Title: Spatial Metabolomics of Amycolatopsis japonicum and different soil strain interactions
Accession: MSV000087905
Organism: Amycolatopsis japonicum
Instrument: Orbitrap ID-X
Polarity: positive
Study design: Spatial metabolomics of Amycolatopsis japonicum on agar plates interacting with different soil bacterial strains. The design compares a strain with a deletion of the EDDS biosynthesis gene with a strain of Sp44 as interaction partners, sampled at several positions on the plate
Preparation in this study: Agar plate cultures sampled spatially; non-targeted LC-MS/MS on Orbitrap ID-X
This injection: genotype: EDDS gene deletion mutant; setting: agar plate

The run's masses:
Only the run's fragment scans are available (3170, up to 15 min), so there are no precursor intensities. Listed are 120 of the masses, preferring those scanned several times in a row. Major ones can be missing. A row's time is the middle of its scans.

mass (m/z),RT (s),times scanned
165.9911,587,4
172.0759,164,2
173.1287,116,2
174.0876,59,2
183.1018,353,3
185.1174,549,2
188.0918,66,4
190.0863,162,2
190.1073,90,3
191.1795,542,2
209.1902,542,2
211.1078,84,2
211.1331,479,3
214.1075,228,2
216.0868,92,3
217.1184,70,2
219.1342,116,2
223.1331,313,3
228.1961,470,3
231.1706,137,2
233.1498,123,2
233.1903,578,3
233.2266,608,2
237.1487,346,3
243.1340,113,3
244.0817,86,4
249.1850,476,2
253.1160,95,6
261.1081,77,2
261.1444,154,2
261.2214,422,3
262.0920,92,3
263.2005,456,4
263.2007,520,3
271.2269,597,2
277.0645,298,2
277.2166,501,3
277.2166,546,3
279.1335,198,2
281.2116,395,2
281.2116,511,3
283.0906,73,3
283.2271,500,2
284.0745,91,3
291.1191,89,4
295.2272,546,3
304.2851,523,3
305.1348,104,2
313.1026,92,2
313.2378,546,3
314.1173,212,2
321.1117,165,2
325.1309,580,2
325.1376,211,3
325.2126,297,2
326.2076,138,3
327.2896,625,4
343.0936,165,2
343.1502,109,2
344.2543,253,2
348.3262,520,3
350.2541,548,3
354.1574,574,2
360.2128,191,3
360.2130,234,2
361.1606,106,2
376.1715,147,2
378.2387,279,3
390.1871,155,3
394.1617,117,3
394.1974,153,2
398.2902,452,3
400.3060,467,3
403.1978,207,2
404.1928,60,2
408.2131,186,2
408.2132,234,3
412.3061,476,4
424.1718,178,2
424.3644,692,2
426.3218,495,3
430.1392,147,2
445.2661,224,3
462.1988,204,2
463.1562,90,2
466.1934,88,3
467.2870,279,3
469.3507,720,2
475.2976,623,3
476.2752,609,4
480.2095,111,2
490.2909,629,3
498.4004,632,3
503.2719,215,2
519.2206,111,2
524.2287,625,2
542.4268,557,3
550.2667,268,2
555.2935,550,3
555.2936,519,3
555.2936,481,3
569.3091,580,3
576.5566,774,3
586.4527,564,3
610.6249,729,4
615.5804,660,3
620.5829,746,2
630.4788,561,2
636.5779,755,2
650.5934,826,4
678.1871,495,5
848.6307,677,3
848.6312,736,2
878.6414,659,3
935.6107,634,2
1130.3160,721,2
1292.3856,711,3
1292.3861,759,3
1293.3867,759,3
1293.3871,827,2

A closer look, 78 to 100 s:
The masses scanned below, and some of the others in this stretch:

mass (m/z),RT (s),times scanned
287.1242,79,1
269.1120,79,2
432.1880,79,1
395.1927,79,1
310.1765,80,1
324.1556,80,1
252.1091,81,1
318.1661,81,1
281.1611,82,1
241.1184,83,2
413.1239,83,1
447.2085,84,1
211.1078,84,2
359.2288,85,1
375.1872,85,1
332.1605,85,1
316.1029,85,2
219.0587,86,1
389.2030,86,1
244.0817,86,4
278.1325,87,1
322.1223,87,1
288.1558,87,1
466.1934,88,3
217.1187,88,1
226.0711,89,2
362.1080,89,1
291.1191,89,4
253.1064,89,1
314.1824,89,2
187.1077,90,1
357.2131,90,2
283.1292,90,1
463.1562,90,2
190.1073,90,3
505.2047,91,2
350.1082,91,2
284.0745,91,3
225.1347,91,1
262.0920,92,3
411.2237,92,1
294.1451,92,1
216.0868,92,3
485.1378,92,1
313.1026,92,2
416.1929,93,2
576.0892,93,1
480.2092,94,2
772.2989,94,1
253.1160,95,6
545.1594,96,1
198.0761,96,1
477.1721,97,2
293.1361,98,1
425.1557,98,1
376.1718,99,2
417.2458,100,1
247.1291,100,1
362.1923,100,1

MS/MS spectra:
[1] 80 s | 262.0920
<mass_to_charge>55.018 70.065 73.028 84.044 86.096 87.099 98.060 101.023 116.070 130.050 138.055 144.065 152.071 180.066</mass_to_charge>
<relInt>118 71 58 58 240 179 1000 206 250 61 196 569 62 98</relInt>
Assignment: Composition C10H16NO7+; not identified further. (p = 1.00). Class: Carboxylic acids and derivatives.
Assigned peaks:
- m/z 55.018 C3H3O+
- m/z 70.065 C4H8N+
- m/z 73.028 C3H5O2+
- m/z 84.044 C4H6NO+
- m/z 86.096 C5H12N+
- m/z 98.060 C5H8NO+
- m/z 101.023 C4H5O3+
- m/z 116.070 C5H10NO2+
- m/z 130.050 C5H8NO3+
- m/z 138.055 C7H8NO2+
- m/z 144.065 C6H10NO3+
- m/z 152.071 C8H10NO2+
- m/z 180.066 C9H10NO3+

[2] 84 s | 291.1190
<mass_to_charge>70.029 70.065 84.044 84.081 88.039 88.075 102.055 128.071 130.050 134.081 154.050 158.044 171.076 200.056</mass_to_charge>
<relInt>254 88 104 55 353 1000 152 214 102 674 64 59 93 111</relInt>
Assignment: C11H19N2O7+; most likely C11H18N2O7 as [M+H]+. No structure assigned. (p = 0.99). Class: Carboxylic acids and derivatives.
Assigned peaks:
- m/z 70.029 C3H4NO+
- m/z 70.065 C4H8N+
- m/z 84.044 C4H6NO+
- m/z 84.081 C5H10N+
- m/z 88.039 C3H6NO2+
- m/z 88.075 C4H10NO+
- m/z 102.055 C4H8NO2+
- m/z 128.071 C6H10NO2+
- m/z 130.050 C5H8NO3+
- m/z 134.081 C5H12NO3+
- m/z 154.050 C7H8NO3+
- m/z 158.044 C6H8NO4+
- m/z 171.076 C7H11N2O3+
- m/z 200.056 C8H10NO5+

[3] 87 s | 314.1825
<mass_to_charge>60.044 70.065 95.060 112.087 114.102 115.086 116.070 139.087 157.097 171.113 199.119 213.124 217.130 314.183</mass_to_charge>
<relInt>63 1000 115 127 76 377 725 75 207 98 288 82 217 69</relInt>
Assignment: C13H24N5O4+; most likely C13H23N5O4 as [M+H]+. No structure assigned. (p = 0.97). Class: Polypeptides.
Assigned peaks:
- m/z 60.044 C2H6NO+
- m/z 70.065 C4H8N+
- m/z 95.060 C5H7N2+
- m/z 112.087 C5H10N3+
- m/z 114.102 C5H12N3+
- m/z 115.086 C5H11N2O+
- m/z 116.070 C5H10NO2+
- m/z 139.087 C7H11N2O+
- m/z 157.097 C7H13N2O2+
- m/z 171.113 C8H15N2O2+
- m/z 199.119 C8H15N4O2+
- m/z 213.124 C10H17N2O3+
- m/z 217.130 C8H17N4O3+
- m/z 314.183 C13H24N5O4+ (precursor)
Chance of each structure for C13H23N5O4 [M+H]+:
- CC(=O)NC(CCCNC(=N)N)C(=O)N1CCCC1C(=O)O (in silico) 0.21
- other 0.79

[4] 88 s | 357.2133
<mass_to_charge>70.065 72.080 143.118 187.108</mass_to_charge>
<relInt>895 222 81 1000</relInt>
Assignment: C16H29N4O5+; most likely C16H28N4O5 as [M+H]+. No structure assigned. (p = 1.00). Class: Polypeptides.
Assigned peaks:
- m/z 70.065 C4H8N+
- m/z 72.080 C4H10N+
- m/z 143.118 C7H15N2O+
- m/z 187.108 C8H15N2O3+
Chance of each structure for C16H28N4O5 [M+H]+:
- CC(NC(=O)C1CCCN1C(=O)C(C)NC(=O)C(N)C(C)C)C(=O)O 0.48
- CC(N)C(=O)NC(C(=O)N1CCCC1C(=O)NC(C)C(=O)O)C(C)C 0.15
- other 0.37

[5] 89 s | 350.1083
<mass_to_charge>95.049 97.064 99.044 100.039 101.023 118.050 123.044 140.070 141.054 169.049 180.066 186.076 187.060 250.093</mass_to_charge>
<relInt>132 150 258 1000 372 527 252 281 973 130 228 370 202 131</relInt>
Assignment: Composition C13H20NO10+; not identified further. (p = 0.98). Class: Carboxylic acids and derivatives.
Assigned peaks:
- m/z 95.049 C6H7O+
- m/z 97.064 C6H9O+
- m/z 99.044 C5H7O2+
- m/z 100.039 C4H6NO2+
- m/z 101.023 C4H5O3+
- m/z 118.050 C4H8NO3+
- m/z 123.044 C7H7O2+
- m/z 140.070 C7H10NO2+
- m/z 141.054 C7H9O3+
- m/z 169.049 C8H9O4+
- m/z 180.066 C9H10NO3+
- m/z 186.076 C8H12NO4+
- m/z 187.060 C8H11O5+
- m/z 250.093 C9H16NO7+

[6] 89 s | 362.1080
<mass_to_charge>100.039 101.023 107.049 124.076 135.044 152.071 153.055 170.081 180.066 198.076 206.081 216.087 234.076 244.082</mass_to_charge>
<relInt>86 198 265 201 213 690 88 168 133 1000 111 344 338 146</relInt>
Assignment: Composition C14H20NO10+; not identified further. (p = 1.00). Class: Carboxylic acids and derivatives.
Assigned peaks:
- m/z 100.039 C4H6NO2+
- m/z 101.023 C4H5O3+
- m/z 107.049 C7H7O+
- m/z 124.076 C7H10NO+
- m/z 135.044 C8H7O2+
- m/z 152.071 C8H10NO2+
- m/z 153.055 C8H9O3+
- m/z 170.081 C8H12NO3+
- m/z 180.066 C9H10NO3+
- m/z 198.076 C9H12NO4+
- m/z 206.081 C11H12NO3+
- m/z 216.087 C9H14NO5+
- m/z 234.076 C12H12NO4+
- m/z 244.082 C10H14NO6+

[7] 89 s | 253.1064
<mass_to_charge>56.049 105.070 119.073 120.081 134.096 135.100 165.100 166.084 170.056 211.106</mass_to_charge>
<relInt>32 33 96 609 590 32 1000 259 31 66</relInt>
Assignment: Fragments with one fitting formula: 134.096 C9H12N+, 120.081 C8H10N+. Possible markers: 120.081 (phenylalanine immonium).

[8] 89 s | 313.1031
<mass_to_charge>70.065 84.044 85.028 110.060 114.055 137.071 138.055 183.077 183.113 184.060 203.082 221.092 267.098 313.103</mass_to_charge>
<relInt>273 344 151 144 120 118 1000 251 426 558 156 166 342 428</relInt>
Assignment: Ion formula probably C13H17N2O7+. (p = 0.87). Class: Carboxylic acids and derivatives.
Assigned peaks:
- m/z 70.065 C4H8N+
- m/z 84.044 C4H6NO+
- m/z 85.028 C4H5O2+
- m/z 110.060 C6H8NO+
- m/z 114.055 C5H8NO2+
- m/z 137.071 C7H9N2O+
- m/z 138.055 C7H8NO2+
- m/z 183.077 C8H11N2O3+
- m/z 183.113 C9H15N2O2+
- m/z 184.060 C8H10NO4+
- m/z 203.082 C11H11N2O2+
- m/z 221.092 C11H13N2O3+
- m/z 267.098 C12H15N2O5+
- m/z 313.103 C13H17N2O7+ (precursor)

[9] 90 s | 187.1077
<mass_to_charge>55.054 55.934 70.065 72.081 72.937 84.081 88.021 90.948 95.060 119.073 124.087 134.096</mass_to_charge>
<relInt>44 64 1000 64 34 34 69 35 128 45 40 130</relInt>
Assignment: C8H15N2O3+; most likely C8H14N2O3 as [M+H]+. No structure assigned. (p = 0.88). Class: Carboxylic acids and derivatives.
Assigned peaks:
- m/z 55.054 C4H7+
- m/z 70.065 C4H8N+
- m/z 72.081 C4H10N+
- m/z 95.060 C5H7N2+
Chance of each structure for C8H14N2O3 [M+H]+:
- H-pro-ala-oh, CC(NC(=O)C1CCCN1)C(=O)O 0.23
- other 0.77

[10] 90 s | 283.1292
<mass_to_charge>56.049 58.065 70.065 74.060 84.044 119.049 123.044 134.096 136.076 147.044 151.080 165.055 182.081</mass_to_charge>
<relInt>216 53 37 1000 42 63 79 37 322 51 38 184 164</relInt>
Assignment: Likely Thr-Tyr, CC(O)C(N)C(=O)NC(Cc1ccc(O)cc1)C(=O)O or a close isomer (C13H18N2O5, [M+H]+). (p = 0.75). Class: Carboxylic acids and derivatives.
Assigned peaks:
- m/z 56.049 C3H6N+
- m/z 58.065 C3H8N+
- m/z 74.060 C3H8NO+
- m/z 84.044 C4H6NO+
- m/z 119.049 C8H7O+
- m/z 123.044 C7H7O2+
- m/z 136.076 C8H10NO+
- m/z 147.044 C9H7O2+
- m/z 165.055 C9H9O3+
- m/z 182.081 C9H12NO3+

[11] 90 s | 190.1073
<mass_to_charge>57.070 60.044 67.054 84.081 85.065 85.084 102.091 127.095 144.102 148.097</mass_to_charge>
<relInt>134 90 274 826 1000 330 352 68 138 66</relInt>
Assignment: Composition C8H16NO4+; not identified further. (p = 1.00).
Assigned peaks:
- m/z 57.070 C4H9+
- m/z 60.044 C2H6NO+
- m/z 67.054 C5H7+
- m/z 84.081 C5H10N+
- m/z 85.065 C5H9O+
- m/z 102.091 C5H12NO+
- m/z 144.102 C7H14NO2+
- m/z 148.097 C6H14NO3+

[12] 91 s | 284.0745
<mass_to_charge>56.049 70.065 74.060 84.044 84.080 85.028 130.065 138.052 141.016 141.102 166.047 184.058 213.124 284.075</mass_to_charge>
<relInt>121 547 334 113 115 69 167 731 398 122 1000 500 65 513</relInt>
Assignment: C10H15NNaO7+; most likely C10H15NO7 as [M+Na]+. No structure assigned. (p = 0.96).
Assigned peaks:
- m/z 56.049 C3H6N+
- m/z 70.065 C4H8N+
- m/z 74.060 C3H8NO+
- m/z 84.044 C4H6NO+
- m/z 84.080 C5H10N+
- m/z 85.028 C4H5O2+
- m/z 130.065 C9H8N+
- m/z 138.052 C5H9NNaO2+
- m/z 141.016 C4H6NaO4+
- m/z 166.047 C6H9NNaO3+
- m/z 184.058 C6H11NNaO4+
- m/z 284.075 C10H15NNaO7+ (precursor)
Chance of each structure for C10H15NO7 [M+Na]+:
- 2-(3-carboxypropanoylamino)hexanedioic acid, O=C(O)CCCC(NC(=O)CCC(=O)O)C(=O)O 0.49
- CC(=O)NC(CCOC(=O)CCC(=O)O)C(=O)O (in silico) 0.04
- other 0.47

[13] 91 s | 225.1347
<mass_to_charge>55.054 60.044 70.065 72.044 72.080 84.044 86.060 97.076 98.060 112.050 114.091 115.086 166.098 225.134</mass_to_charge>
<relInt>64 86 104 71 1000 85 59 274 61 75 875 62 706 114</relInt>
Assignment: C10H17N4O2+; most likely C10H16N4O2 as [M+H]+. No structure assigned. (p = 0.94).
Assigned peaks:
- m/z 55.054 C4H7+
- m/z 60.044 C2H6NO+
- m/z 70.065 C4H8N+
- m/z 72.044 C3H6NO+
- m/z 72.080 C4H10N+
- m/z 84.044 C4H6NO+
- m/z 86.060 C4H8NO+
- m/z 97.076 C5H9N2+
- m/z 98.060 C5H8NO+
- m/z 112.050 C4H6N3O+
- m/z 114.091 C6H12NO+
- m/z 115.086 C5H11N2O+
- m/z 166.098 C8H12N3O+
- m/z 225.134 C10H17N4O2+ (precursor)

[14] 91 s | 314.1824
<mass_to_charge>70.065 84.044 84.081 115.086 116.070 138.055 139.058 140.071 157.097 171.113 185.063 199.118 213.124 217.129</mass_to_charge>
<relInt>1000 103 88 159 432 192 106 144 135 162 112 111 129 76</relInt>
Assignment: C13H24N5O4+; most likely C13H23N5O4 as [M+H]+. No structure assigned. (p = 0.97).
Assigned peaks:
- m/z 70.065 C4H8N+
- m/z 84.044 C4H6NO+
- m/z 84.081 C5H10N+
- m/z 115.086 C5H11N2O+
- m/z 116.070 C5H10NO2+
- m/z 138.055 C7H8NO2+
- m/z 140.071 C7H10NO2+
- m/z 157.097 C7H13N2O2+
- m/z 171.113 C8H15N2O2+
- m/z 199.118 C8H15N4O2+
- m/z 213.124 C10H17N2O3+
- m/z 217.129 C8H17N4O3+
Chance of each structure for C13H23N5O4 [M+H]+:
- CC(=O)NC(CCCNC(=N)N)C(=O)N1CCCC1C(=O)O (in silico) 0.13
- other 0.87

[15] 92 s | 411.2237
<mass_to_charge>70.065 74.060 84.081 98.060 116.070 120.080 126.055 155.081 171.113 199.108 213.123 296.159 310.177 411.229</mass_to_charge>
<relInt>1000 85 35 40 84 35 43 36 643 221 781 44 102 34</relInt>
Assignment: C19H31N4O6+; most likely C19H30N4O6 as [M+H]+. No structure assigned. (p = 1.00). Class: Polypeptides.
Assigned peaks:
- m/z 70.065 C4H8N+
- m/z 74.060 C3H8NO+
- m/z 116.070 C5H10NO2+
- m/z 126.055 C6H8NO2+
- m/z 171.113 C8H15N2O2+
- m/z 199.108 C9H15N2O3+
- m/z 213.123 C10H17N2O3+
- m/z 296.159 C14H22N3O4+
- m/z 310.177 C15H24N3O4+
Chance of each structure for C19H30N4O6 [M+H]+:
- CC(O)C(N)C(=O)N1CCCC1C(=O)N1CCCC1C(=O)N1CCCC1C(=O)O (in silico) 0.22
- other 0.78

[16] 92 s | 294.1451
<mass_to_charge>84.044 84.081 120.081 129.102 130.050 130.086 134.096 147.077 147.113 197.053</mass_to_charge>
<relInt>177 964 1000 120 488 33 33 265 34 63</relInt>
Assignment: Formula C14H19N3O4, ion [M+H]+. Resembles Phe-Gln (NC(=O)CCC(NC(=O)C(N)Cc1ccccc1)C(=O)O) but not peak for peak; possibly an isomer. Belongs to Carboxylic acids and derivatives.
Assigned peaks:
- m/z 84.044 C4H6NO+
- m/z 84.081 C5H10N+
- m/z 120.081 C8H10N+
- m/z 129.102 C6H13N2O+
- m/z 130.050 C5H8NO3+
- m/z 130.086 C6H12NO2+
- m/z 147.077 C5H11N2O3+
- m/z 147.113 C6H15N2O2+

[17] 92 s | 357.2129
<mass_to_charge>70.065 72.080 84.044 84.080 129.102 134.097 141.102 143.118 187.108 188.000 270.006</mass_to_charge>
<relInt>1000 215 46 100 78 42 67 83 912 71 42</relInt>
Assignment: C16H29N4O5+; most likely C16H28N4O5 as [M+H]+. No structure assigned. (p = 0.99). Class: Polypeptides.
Assigned peaks:
- m/z 70.065 C4H8N+
- m/z 72.080 C4H10N+
- m/z 84.044 C4H6NO+
- m/z 84.080 C5H10N+
- m/z 129.102 C6H13N2O+
- m/z 134.097 C9H12N+
- m/z 141.102 C7H13N2O+
- m/z 143.118 C7H15N2O+
- m/z 187.108 C8H15N2O3+
Chance of each structure for C16H28N4O5 [M+H]+:
- CC(NC(=O)C1CCCN1C(=O)C(C)NC(=O)C(N)C(C)C)C(=O)O 0.48
- CC(N)C(=O)NC(C(=O)N1CCCC1C(=O)NC(C)C(=O)O)C(C)C 0.15
- other 0.37

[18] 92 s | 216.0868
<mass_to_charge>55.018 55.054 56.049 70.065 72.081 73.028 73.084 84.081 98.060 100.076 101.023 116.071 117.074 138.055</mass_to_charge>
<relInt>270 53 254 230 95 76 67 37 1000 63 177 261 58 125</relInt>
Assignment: Composition C9H14NO5+; not identified further. (p = 1.00).
Assigned peaks:
- m/z 55.018 C3H3O+
- m/z 55.054 C4H7+
- m/z 56.049 C3H6N+
- m/z 70.065 C4H8N+
- m/z 72.081 C4H10N+
- m/z 73.028 C3H5O2+
- m/z 98.060 C5H8NO+
- m/z 100.076 C5H10NO+
- m/z 101.023 C4H5O3+
- m/z 116.071 C5H10NO2+
- m/z 138.055 C7H8NO2+

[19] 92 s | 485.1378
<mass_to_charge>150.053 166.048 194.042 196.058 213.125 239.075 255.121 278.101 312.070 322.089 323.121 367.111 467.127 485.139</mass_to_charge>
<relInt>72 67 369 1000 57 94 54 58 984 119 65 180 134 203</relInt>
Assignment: C18H26N2NaO12+; most likely C18H26N2O12 as [M+Na]+. No structure assigned. Another ion of the same compound would help confirm this. (p = 0.78).
Assigned peaks:
- m/z 150.053 C6H9NNaO2+
- m/z 166.048 C6H9NNaO3+
- m/z 194.042 C7H9NNaO4+
- m/z 196.058 C7H11NNaO4+
- m/z 213.125 C13H18NaO+
- m/z 239.075 C8H15O8+
- m/z 255.121 C11H20NaO5+
- m/z 278.101 C12H17NNaO5+
- m/z 312.070 C11H15NNaO8+
- m/z 322.089 C13H17NNaO7+
- m/z 323.121 C13H20N2NaO6+
- m/z 367.111 C14H20N2NaO8+
- m/z 467.127 C18H24N2NaO11+
- m/z 485.139 C18H26N2NaO12+ (precursor)

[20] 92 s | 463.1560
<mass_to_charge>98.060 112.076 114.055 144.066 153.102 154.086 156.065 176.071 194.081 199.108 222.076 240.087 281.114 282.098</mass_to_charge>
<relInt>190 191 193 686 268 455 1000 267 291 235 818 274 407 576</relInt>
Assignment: Comes out with scan 19, and the two masses fit one molecule, C18H26N2O12, as [M+Na]+ there and [M+H]+ here. The ion is then C18H27N2O12+.
Assigned peaks:
- m/z 98.060 C5H8NO+
- m/z 112.076 C6H10NO+
- m/z 114.055 C5H8NO2+
- m/z 144.066 C6H10NO3+
- m/z 153.102 C8H13N2O+
- m/z 154.086 C8H12NO2+
- m/z 156.065 C7H10NO3+
- m/z 176.071 C10H10NO2+
- m/z 194.081 C10H12NO3+
- m/z 199.108 C9H15N2O3+
- m/z 222.076 C11H12NO4+
- m/z 240.087 C11H14NO5+
- m/z 281.114 C13H17N2O5+
- m/z 282.098 C13H16NO6+

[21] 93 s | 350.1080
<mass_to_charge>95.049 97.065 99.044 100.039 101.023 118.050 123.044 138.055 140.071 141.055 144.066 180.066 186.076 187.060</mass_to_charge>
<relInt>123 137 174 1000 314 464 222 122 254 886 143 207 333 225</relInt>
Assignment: Composition C13H20NO10+; not identified further. (p = 0.98).
Assigned peaks:
- m/z 95.049 C6H7O+
- m/z 97.065 C6H9O+
- m/z 99.044 C5H7O2+
- m/z 100.039 C4H6NO2+
- m/z 101.023 C4H5O3+
- m/z 118.050 C4H8NO3+
- m/z 123.044 C7H7O2+
- m/z 138.055 C7H8NO2+
- m/z 140.071 C7H10NO2+
- m/z 141.055 C7H9O3+
- m/z 144.066 C6H10NO3+
- m/z 180.066 C9H10NO3+
- m/z 186.076 C8H12NO4+
- m/z 187.060 C8H11O5+

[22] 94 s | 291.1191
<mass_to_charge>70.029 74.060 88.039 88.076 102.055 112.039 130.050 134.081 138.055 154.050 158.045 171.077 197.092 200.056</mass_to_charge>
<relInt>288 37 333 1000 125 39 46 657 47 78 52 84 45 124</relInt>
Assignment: C11H19N2O7+; most likely C11H18N2O7 as [M+H]+. No structure assigned. (p = 0.99). Class: Carboxylic acids and derivatives.
Assigned peaks:
- m/z 70.029 C3H4NO+
- m/z 88.039 C3H6NO2+
- m/z 88.076 C4H10NO+
- m/z 102.055 C4H8NO2+
- m/z 130.050 C5H8NO3+
- m/z 134.081 C5H12NO3+
- m/z 138.055 C7H8NO2+
- m/z 154.050 C7H8NO3+
- m/z 158.045 C6H8NO4+
- m/z 171.077 C7H11N2O3+
- m/z 197.092 C9H13N2O3+
- m/z 200.056 C8H10NO5+

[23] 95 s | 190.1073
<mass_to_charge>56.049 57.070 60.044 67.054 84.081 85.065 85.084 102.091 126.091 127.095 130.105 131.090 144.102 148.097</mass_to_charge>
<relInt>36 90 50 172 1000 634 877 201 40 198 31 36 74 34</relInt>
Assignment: Composition C8H16NO4+; not identified further. (p = 1.00).
Assigned peaks:
- m/z 57.070 C4H9+
- m/z 60.044 C2H6NO+
- m/z 67.054 C5H7+
- m/z 84.081 C5H10N+
- m/z 85.065 C5H9O+
- m/z 102.091 C5H12NO+
- m/z 126.091 C7H12NO+
- m/z 144.102 C7H14NO2+

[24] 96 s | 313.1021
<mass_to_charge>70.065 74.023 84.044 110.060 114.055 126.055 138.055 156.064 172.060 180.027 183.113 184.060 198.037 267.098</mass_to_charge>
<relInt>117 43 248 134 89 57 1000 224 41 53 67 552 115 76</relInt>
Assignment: Composition C13H17N2O7+; not identified further. (p = 0.99). Class: Carboxylic acids and derivatives.
Assigned peaks:
- m/z 70.065 C4H8N+
- m/z 74.023 C2H4NO2+
- m/z 84.044 C4H6NO+
- m/z 110.060 C6H8NO+
- m/z 114.055 C5H8NO2+
- m/z 126.055 C6H8NO2+
- m/z 138.055 C7H8NO2+
- m/z 172.060 C7H10NO4+
- m/z 183.113 C9H15N2O2+
- m/z 184.060 C8H10NO4+
- m/z 267.098 C12H15N2O5+

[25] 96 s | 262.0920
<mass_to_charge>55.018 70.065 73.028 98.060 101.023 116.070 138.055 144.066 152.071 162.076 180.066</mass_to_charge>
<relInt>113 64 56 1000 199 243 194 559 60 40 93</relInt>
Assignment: Elutes with scan 12, and the two masses fit one molecule, C10H15NO7, as [M+Na]+ there and [M+H]+ here. So this ion is probably C10H16NO7+.
Assigned peaks:
- m/z 55.018 C3H3O+
- m/z 70.065 C4H8N+
- m/z 73.028 C3H5O2+
- m/z 98.060 C5H8NO+
- m/z 101.023 C4H5O3+
- m/z 116.070 C5H10NO2+
- m/z 138.055 C7H8NO2+
- m/z 144.066 C6H10NO3+
- m/z 152.071 C8H10NO2+
- m/z 162.076 C6H12NO4+
- m/z 180.066 C9H10NO3+

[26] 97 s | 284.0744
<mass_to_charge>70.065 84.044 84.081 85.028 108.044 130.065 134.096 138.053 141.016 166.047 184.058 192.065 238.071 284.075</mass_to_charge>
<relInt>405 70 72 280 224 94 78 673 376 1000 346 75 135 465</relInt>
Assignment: C10H15NNaO7+; most likely C10H15NO7 as [M+Na]+. No structure assigned. (p = 0.95). Class: Carboxylic acids and derivatives.
Assigned peaks:
- m/z 70.065 C4H8N+
- m/z 84.044 C4H6NO+
- m/z 84.081 C5H10N+
- m/z 85.028 C4H5O2+
- m/z 108.044 C6H6NO+
- m/z 130.065 C9H8N+
- m/z 138.053 C5H9NNaO2+
- m/z 141.016 C4H6NaO4+
- m/z 166.047 C6H9NNaO3+
- m/z 184.058 C6H11NNaO4+
- m/z 192.065 C10H10NO3+
- m/z 284.075 C10H15NNaO7+ (precursor)
Chance of each structure for C10H15NO7 [M+Na]+:
- 2-(3-carboxypropanoylamino)hexanedioic acid, O=C(O)CCCC(NC(=O)CCC(=O)O)C(=O)O 0.49
- CC(=O)NC(CCOC(=O)CCC(=O)O)C(=O)O (in silico) 0.04
- other 0.47

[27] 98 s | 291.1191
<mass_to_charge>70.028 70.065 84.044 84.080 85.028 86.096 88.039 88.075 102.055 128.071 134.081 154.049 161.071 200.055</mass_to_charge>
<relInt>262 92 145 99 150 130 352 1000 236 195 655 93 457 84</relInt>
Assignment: C11H19N2O7+; most likely C11H18N2O7 as [M+H]+. No structure assigned. (p = 0.98).
Assigned peaks:
- m/z 70.028 C3H4NO+
- m/z 70.065 C4H8N+
- m/z 84.044 C4H6NO+
- m/z 84.080 C5H10N+
- m/z 85.028 C4H5O2+
- m/z 86.096 C5H12N+
- m/z 88.039 C3H6NO2+
- m/z 88.075 C4H10NO+
- m/z 102.055 C4H8NO2+
- m/z 128.071 C6H10NO2+
- m/z 134.081 C5H12NO3+
- m/z 154.049 C7H8NO3+
- m/z 161.071 C9H9N2O+
- m/z 200.055 C8H10NO5+

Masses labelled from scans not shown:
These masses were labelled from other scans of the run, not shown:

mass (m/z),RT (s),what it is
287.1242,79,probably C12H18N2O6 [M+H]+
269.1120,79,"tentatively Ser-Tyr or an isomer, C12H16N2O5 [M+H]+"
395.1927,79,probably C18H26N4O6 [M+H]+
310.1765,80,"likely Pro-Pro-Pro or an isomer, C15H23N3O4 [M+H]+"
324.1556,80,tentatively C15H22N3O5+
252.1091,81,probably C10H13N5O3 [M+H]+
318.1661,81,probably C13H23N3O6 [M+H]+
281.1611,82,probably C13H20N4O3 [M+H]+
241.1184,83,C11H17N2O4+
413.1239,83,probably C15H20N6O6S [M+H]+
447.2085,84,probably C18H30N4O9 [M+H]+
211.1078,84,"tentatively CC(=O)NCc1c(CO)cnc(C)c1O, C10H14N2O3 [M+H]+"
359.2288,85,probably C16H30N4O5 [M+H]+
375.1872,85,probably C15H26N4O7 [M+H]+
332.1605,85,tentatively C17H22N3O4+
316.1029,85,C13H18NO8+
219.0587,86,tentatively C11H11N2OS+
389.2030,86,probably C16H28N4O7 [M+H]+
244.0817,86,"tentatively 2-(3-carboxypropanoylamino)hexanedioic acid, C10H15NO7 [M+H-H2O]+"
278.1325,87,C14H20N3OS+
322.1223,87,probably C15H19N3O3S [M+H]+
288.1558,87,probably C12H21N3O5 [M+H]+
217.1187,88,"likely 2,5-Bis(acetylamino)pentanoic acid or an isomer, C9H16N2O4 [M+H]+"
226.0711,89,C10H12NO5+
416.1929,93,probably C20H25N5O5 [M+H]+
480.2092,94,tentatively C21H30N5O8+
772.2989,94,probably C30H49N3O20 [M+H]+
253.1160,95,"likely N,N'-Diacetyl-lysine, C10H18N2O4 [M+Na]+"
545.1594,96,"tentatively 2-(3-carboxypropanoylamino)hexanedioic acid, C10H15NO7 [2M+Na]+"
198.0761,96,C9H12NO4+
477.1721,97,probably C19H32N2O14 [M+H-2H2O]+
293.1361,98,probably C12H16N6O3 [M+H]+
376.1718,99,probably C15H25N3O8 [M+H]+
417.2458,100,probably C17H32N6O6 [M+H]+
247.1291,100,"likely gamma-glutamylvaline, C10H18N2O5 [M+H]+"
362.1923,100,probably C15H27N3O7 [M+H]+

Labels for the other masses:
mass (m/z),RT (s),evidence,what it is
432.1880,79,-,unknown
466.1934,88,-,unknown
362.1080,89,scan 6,C14H20NO10+
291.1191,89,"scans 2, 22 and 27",probably C11H18N2O7 [M+H]+
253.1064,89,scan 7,unknown
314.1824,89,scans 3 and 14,probably C13H23N5O4 [M+H]+
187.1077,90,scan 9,probably C8H14N2O3 [M+H]+
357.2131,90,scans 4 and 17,probably C16H28N4O5 [M+H]+
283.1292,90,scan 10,"likely Thr-Tyr or an isomer, C13H18N2O5 [M+H]+"
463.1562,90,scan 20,probably C18H26N2O12 [M+H]+
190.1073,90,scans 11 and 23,C8H16NO4+
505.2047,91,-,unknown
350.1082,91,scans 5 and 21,C13H20NO10+
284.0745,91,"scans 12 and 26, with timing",probably [M+Na]+ of the molecule that gives 545.1594 (tentatively 2-(3-carboxypropanoylamino)hexanedioic acid)
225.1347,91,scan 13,probably C10H16N4O2 [M+H]+
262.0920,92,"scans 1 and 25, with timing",probably [M+H]+ of the molecule that gives 545.1594 (tentatively 2-(3-carboxypropanoylamino)hexanedioic acid)
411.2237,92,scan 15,probably C19H30N4O6 [M+H]+
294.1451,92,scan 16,"tentatively Phe-Gln or an isomer, C14H19N3O4 [M+H]+"
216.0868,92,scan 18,C9H14NO5+
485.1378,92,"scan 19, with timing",probably [M+Na]+ of the molecule that gives 463.1562 (C18H26N2O12)
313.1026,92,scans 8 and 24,tentatively C13H17N2O7+
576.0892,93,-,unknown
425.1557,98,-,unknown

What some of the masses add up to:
- At 90 s, 2 masses probably come from one molecule, C18H26N2O12: 463.1562 [M+H]+ and 485.1378 [M+Na]+.
- At 96 s, 3 masses probably come from one molecule, tentatively 2-(3-carboxypropanoylamino)hexanedioic acid (C10H15NO7): 545.1594 [2M+Na]+, 262.0920 [M+H]+ and 284.0745 [M+Na]+.